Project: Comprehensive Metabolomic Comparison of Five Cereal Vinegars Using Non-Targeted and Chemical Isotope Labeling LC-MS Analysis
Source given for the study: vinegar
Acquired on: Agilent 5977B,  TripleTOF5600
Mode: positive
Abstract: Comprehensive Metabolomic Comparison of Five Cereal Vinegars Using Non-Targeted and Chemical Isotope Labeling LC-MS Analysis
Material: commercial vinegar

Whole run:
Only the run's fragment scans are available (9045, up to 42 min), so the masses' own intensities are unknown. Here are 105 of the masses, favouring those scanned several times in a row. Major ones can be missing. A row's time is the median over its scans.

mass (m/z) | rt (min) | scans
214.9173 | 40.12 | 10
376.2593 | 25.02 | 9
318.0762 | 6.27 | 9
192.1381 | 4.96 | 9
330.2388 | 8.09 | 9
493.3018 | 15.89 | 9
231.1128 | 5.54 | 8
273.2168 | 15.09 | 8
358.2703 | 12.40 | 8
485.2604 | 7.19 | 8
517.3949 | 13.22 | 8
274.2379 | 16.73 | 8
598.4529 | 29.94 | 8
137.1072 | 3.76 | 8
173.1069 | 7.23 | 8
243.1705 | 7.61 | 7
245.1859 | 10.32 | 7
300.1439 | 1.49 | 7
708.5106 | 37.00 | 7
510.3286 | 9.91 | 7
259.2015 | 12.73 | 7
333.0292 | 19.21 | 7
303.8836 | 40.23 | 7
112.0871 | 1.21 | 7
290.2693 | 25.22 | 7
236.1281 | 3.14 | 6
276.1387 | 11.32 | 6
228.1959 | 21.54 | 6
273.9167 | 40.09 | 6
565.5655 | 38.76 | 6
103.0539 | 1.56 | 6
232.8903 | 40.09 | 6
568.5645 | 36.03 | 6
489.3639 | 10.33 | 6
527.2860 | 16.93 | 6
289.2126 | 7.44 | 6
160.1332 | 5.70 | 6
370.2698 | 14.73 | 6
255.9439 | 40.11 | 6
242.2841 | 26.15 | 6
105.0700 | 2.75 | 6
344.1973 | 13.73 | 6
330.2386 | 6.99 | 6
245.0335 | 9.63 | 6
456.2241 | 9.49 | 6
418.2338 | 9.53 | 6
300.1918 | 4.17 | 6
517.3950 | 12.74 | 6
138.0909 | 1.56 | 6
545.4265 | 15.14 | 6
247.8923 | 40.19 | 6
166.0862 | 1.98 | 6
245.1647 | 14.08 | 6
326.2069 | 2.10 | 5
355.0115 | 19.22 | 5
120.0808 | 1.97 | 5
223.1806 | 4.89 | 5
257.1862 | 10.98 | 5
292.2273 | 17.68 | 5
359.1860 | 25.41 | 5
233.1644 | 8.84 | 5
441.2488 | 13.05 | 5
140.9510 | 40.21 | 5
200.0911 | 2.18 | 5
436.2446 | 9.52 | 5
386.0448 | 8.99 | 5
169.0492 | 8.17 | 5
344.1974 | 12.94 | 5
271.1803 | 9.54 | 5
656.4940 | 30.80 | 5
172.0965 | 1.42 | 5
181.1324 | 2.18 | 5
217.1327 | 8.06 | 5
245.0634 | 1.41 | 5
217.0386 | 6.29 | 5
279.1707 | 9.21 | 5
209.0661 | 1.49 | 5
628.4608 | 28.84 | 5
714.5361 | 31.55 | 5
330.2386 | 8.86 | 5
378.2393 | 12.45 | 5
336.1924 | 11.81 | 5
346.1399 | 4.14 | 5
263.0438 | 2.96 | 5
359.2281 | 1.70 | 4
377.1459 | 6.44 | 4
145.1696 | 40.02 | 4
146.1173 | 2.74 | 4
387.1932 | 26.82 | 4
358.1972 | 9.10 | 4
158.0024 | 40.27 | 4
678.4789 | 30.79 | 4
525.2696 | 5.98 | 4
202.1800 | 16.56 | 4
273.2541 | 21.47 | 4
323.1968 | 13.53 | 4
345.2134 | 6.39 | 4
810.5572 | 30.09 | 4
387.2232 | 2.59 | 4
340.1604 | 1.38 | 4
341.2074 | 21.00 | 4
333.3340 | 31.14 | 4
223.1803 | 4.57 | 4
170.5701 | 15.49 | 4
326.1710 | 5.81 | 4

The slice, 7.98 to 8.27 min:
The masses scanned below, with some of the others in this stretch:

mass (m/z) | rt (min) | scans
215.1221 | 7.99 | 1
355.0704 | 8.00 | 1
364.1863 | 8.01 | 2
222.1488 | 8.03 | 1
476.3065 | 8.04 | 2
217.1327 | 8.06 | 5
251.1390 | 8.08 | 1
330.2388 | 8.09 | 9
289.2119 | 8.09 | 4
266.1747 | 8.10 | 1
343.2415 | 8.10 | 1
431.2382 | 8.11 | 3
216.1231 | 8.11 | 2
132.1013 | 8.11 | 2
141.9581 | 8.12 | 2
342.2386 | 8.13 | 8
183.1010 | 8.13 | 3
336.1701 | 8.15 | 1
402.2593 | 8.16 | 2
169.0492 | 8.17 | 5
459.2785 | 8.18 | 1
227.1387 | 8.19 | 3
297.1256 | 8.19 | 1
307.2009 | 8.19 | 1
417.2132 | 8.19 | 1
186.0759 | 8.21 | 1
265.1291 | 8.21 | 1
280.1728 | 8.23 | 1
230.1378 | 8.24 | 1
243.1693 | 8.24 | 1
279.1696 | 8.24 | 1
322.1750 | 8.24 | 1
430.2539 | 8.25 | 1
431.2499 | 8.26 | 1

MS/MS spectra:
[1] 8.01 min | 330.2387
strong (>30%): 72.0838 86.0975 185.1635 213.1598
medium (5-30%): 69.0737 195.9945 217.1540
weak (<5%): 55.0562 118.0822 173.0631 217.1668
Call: The ion is C16H32N3O4+. A better scan would help confirm this.

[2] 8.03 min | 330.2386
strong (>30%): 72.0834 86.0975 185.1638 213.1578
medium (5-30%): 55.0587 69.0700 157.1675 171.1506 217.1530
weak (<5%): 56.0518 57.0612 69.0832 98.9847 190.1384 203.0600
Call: The ion is C16H32N3O4+. A better scan would help confirm this.

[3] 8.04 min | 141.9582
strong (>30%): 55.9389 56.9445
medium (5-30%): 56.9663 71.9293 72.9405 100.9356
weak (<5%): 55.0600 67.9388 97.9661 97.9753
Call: Likely inorganic or metal-containing ion.

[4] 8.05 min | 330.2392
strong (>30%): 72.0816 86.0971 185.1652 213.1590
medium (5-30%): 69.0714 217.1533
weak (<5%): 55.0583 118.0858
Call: Ion C16H32N3O4+, likely [M+H]+ of C16H31N3O4; structure open.
Ranked candidates for C16H31N3O4 [M+H]+: 11% Leu-Val-Val, CC(C)CC(N)C(=O)NC(C(=O)NC(C(=O)O)C(C)C)C(C)C; 5% Ile-Val-Val, CCC(C)C(N)C(=O)NC(C(=O)NC(C(=O)O)C(C)C)C(C)C; 5% Val-Ile-Val, CCC(C)C(NC(=O)C(N)C(C)C)C(=O)NC(C(=O)O)C(C)C; 3% Val-Leu-Val, CC(C)CC(NC(=O)C(N)C(C)C)C(=O)NC(C(=O)O)C(C)C; 76% none of these
Fragment ions: m/z 213.1590 C11H21N2O2+; m/z 185.1652 C10H21N2O+; m/z 118.0858 C5H12NO2+; m/z 86.0971 C5H12N+; m/z 72.0816 C4H10N+

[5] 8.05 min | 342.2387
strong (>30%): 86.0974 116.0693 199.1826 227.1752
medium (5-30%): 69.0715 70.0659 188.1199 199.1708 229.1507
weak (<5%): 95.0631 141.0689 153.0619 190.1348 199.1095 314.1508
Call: Low-mass fragments fit 86.0974 C5H12N+, 70.0659 C4H8N+. Possible markers: 86.0974 (leucine or isoleucine immonium).

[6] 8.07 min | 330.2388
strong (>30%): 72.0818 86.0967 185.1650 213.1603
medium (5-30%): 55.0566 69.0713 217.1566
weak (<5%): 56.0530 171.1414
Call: Ion C16H32N3O4+, likely [M+H]+ of C16H31N3O4; structure open.
Ranked candidates for C16H31N3O4 [M+H]+: 11% Leu-Val-Val, CC(C)CC(N)C(=O)NC(C(=O)NC(C(=O)O)C(C)C)C(C)C; 5% Ile-Val-Val, CCC(C)C(N)C(=O)NC(C(=O)NC(C(=O)O)C(C)C)C(C)C; 5% Val-Ile-Val, CCC(C)C(NC(=O)C(N)C(C)C)C(=O)NC(C(=O)O)C(C)C; 3% Val-Leu-Val, CC(C)CC(NC(=O)C(N)C(C)C)C(=O)NC(C(=O)O)C(C)C; 76% none of these
Fragment ions: m/z 217.1566 C10H21N2O3+; m/z 213.1603 C11H21N2O2+; m/z 185.1650 C10H21N2O+; m/z 86.0967 C5H12N+; m/z 72.0818 C4H10N+

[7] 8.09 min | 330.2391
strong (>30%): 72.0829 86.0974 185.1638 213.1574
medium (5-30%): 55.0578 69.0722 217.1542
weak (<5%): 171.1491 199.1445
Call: [M+H]+ of C16H31N3O4; a weak lead is Val-Val-Ile, CCC(C)C(NC(=O)C(NC(=O)C(N)C(C)C)C(C)C)C(=O)O or something close to it. Class: Polypeptides.
Ranked candidates for C16H31N3O4 [M+H]+: 11% Val-Val-Ile, CCC(C)C(NC(=O)C(NC(=O)C(N)C(C)C)C(C)C)C(=O)O; 11% Val-Ile-Val, CCC(C)C(NC(=O)C(N)C(C)C)C(=O)NC(C(=O)O)C(C)C; 78% none of these
Fragment ions: m/z 217.1542 C10H21N2O3+; m/z 185.1638 C10H21N2O+; m/z 86.0974 C5H12N+

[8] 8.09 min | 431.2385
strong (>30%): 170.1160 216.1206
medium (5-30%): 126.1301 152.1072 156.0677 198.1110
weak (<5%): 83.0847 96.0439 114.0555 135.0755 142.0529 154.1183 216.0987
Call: The ion at 216.1206 would be the monomer if this is a proton-bound dimer.

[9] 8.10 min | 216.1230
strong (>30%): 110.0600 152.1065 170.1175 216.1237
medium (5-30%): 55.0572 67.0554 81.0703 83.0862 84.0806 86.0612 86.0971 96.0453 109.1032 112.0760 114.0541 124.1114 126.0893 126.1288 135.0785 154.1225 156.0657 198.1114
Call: The ion is C10H18NO4+.
Fragment ions: m/z 216.1237 C10H18NO4+ (precursor); m/z 198.1114 C10H16NO3+ (loss of H2O); m/z 170.1175 C9H16NO2+ (loss of CH2O2); m/z 156.0657 C7H10NO3+ (loss of C3H8O); m/z 154.1225 C9H16NO+ (loss of CH2O3); m/z 152.1065 C9H14NO+ (loss of CH2O2 + H2O); m/z 126.1288 C8H16N+ (loss of C2H2O4); m/z 124.1114 C8H14N+ (loss of C2H4O4); m/z 114.0541 C5H8NO2+; m/z 112.0760 C6H10NO+; m/z 110.0600 C6H8NO+; m/z 96.0453 C5H6NO+; m/z 86.0971 C5H12N+; m/z 86.0612 C4H8NO+; m/z 84.0806 C5H10N+; m/z 83.0862 C6H11+; m/z 81.0703 C6H9+; m/z 67.0554 C5H7+

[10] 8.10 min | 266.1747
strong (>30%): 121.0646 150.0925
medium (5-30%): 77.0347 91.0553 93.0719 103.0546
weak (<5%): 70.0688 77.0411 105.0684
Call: Ion C15H24NO3+, likely [M+H]+ of C15H23NO3; structure open.
Ranked candidates for C15H23NO3 [M+H]+: 5% O=C(CCCCCCO)NCCc1ccc(O)cc1 (in silico); 4% CCCCC(O)CC(=O)NCCc1ccc(O)cc1 (in silico); 3% COc1cccc(CNC(=O)CCCCCCO)c1 (in silico); 88% none of these
Fragment ions: m/z 150.0925 C9H12NO+; m/z 121.0646 C8H9O+; m/z 103.0546 C8H7+; m/z 91.0553 C7H7+

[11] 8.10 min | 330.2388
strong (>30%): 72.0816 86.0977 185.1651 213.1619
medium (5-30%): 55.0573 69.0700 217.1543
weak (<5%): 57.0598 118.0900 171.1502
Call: Ion C16H32N3O4+, likely [M+H]+ of C16H31N3O4; structure open.
Ranked candidates for C16H31N3O4 [M+H]+: 11% Leu-Val-Val, CC(C)CC(N)C(=O)NC(C(=O)NC(C(=O)O)C(C)C)C(C)C; 5% Ile-Val-Val, CCC(C)C(N)C(=O)NC(C(=O)NC(C(=O)O)C(C)C)C(C)C; 5% Val-Ile-Val, CCC(C)C(NC(=O)C(N)C(C)C)C(=O)NC(C(=O)O)C(C)C; 3% Val-Leu-Val, CC(C)CC(NC(=O)C(N)C(C)C)C(=O)NC(C(=O)O)C(C)C; 76% none of these
Fragment ions: m/z 217.1543 C10H21N2O3+; m/z 185.1651 C10H21N2O+; m/z 86.0977 C5H12N+; m/z 72.0816 C4H10N+; m/z 69.0700 C5H9+

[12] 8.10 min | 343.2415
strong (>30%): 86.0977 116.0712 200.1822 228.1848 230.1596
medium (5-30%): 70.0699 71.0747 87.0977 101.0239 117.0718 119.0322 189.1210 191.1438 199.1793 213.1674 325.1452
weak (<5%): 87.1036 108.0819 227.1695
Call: [M+H]+ of C17H31N3O4; a weak lead is Ile-Ile-Pro, CCC(C)C(N)C(=O)NC(C(=O)N1CCCC1C(=O)O)C(C)CC or something close to it. Class: Carboxylic acids and derivatives. What was isolated is the M+1 isotope of that ion.

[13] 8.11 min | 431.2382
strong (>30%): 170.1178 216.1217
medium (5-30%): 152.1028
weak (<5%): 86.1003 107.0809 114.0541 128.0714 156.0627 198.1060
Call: The ion at 216.1217 would be the monomer if this is a proton-bound dimer.

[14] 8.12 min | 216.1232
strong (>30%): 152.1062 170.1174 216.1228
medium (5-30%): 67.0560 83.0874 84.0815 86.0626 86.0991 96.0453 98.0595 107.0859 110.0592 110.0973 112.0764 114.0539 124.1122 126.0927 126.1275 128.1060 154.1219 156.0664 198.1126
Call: The ion is C10H18NO4+.
Fragment ions: m/z 216.1228 C10H18NO4+ (precursor); m/z 198.1126 C10H16NO3+ (loss of H2O); m/z 170.1174 C9H16NO2+ (loss of CH2O2); m/z 156.0664 C7H10NO3+ (loss of C3H8O); m/z 154.1219 C9H16NO+ (loss of CH2O3); m/z 152.1062 C9H14NO+ (loss of CH2O2 + H2O); m/z 126.1275 C8H16N+ (loss of C2H2O4); m/z 126.0927 C7H12NO+ (loss of C3H6O3); m/z 124.1122 C8H14N+ (loss of C2H4O4); m/z 112.0764 C6H10NO+; m/z 110.0973 C7H12N+; m/z 110.0592 C6H8NO+; m/z 107.0859 C8H11+; m/z 98.0595 C5H8NO+; m/z 96.0453 C5H6NO+; m/z 84.0815 C5H10N+

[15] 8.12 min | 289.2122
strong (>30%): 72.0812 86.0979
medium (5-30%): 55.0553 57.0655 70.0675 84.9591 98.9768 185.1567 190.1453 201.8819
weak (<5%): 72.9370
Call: Low-mass fragments fit 72.0812 C4H10N+, 55.0553 C4H7+.

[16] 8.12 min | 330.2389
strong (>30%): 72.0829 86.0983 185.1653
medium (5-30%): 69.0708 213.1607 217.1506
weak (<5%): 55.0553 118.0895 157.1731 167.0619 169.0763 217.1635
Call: The ion is C16H32N3O4+. A better scan would help confirm this. Much of the strong signal is not assigned to this ion.

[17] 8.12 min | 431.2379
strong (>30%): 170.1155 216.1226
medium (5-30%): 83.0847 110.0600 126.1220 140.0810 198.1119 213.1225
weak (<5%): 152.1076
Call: The ion at 216.1226 would be the monomer if this is a proton-bound dimer. Low-mass fragments fit 83.0847 C6H11+.

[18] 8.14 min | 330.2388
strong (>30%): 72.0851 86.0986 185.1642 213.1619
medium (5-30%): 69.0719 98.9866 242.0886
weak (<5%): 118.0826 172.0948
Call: The ion is C16H32N3O4+. A better scan would help confirm this. Much of the strong signal is not assigned to this ion.

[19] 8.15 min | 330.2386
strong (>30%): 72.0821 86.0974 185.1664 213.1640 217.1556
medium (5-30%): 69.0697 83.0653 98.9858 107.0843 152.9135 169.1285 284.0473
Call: Ion C16H32N3O4+, likely [M+H]+ of C16H31N3O4; structure open. A better scan would help confirm this.
Ranked candidates for C16H31N3O4 [M+H]+: 10% Leu-Val-Val, CC(C)CC(N)C(=O)NC(C(=O)NC(C(=O)O)C(C)C)C(C)C; 5% Ile-Val-Val, CCC(C)C(N)C(=O)NC(C(=O)NC(C(=O)O)C(C)C)C(C)C; 4% Val-Ile-Val, CCC(C)C(NC(=O)C(N)C(C)C)C(=O)NC(C(=O)O)C(C)C; 3% Val-Leu-Val, CC(C)CC(NC(=O)C(N)C(C)C)C(=O)NC(C(=O)O)C(C)C; 78% none of these
Fragment ions: m/z 217.1556 C10H21N2O3+; m/z 185.1664 C10H21N2O+; m/z 86.0974 C5H12N+; m/z 69.0697 C5H9+

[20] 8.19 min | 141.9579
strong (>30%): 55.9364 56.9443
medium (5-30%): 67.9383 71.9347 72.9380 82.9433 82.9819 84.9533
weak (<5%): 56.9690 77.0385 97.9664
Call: Likely inorganic or metal-containing ion.

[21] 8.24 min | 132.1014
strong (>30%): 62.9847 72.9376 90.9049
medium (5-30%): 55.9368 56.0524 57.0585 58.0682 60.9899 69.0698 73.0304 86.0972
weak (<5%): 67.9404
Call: Ion C6H14NO2+, likely [M+H]+ of C6H13NO2; structure open. Much of the strong signal is not assigned to this ion.

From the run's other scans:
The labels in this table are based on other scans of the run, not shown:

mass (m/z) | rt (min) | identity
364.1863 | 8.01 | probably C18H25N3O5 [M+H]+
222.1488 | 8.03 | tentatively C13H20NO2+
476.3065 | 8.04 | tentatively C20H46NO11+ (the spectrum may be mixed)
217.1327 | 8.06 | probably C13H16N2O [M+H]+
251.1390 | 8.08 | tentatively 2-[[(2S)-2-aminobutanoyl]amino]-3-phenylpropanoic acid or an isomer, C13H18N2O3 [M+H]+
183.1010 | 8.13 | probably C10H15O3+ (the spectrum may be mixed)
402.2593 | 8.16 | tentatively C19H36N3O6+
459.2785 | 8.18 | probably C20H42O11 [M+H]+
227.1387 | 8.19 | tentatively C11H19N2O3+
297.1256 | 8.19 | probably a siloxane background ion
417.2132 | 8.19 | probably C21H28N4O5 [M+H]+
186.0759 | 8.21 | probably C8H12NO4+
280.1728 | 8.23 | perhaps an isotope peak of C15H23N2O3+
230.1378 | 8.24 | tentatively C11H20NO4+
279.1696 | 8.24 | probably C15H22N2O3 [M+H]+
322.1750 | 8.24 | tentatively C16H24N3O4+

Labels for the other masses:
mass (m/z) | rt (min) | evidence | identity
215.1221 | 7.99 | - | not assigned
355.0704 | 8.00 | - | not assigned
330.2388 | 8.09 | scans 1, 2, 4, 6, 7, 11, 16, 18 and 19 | tentatively Val-Val-Ile or an isomer, C16H31N3O4 [M+H]+
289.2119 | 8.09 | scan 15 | not assigned
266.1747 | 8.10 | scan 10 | probably C15H23NO3 [M+H]+
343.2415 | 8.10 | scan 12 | perhaps an isotope peak of C17H32N3O4+
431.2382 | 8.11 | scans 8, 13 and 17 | not assigned
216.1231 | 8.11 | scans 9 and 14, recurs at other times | C10H18NO4+ (perhaps background, or a peak's tail)
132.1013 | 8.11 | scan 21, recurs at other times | probably C6H13NO2 [M+H]+ (the spectrum may be mixed) (perhaps background, or a peak's tail)
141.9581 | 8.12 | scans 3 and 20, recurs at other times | probably an inorganic or metal-containing ion (perhaps background, or a peak's tail)
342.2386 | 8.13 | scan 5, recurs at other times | not assigned (perhaps background, or a peak's tail)
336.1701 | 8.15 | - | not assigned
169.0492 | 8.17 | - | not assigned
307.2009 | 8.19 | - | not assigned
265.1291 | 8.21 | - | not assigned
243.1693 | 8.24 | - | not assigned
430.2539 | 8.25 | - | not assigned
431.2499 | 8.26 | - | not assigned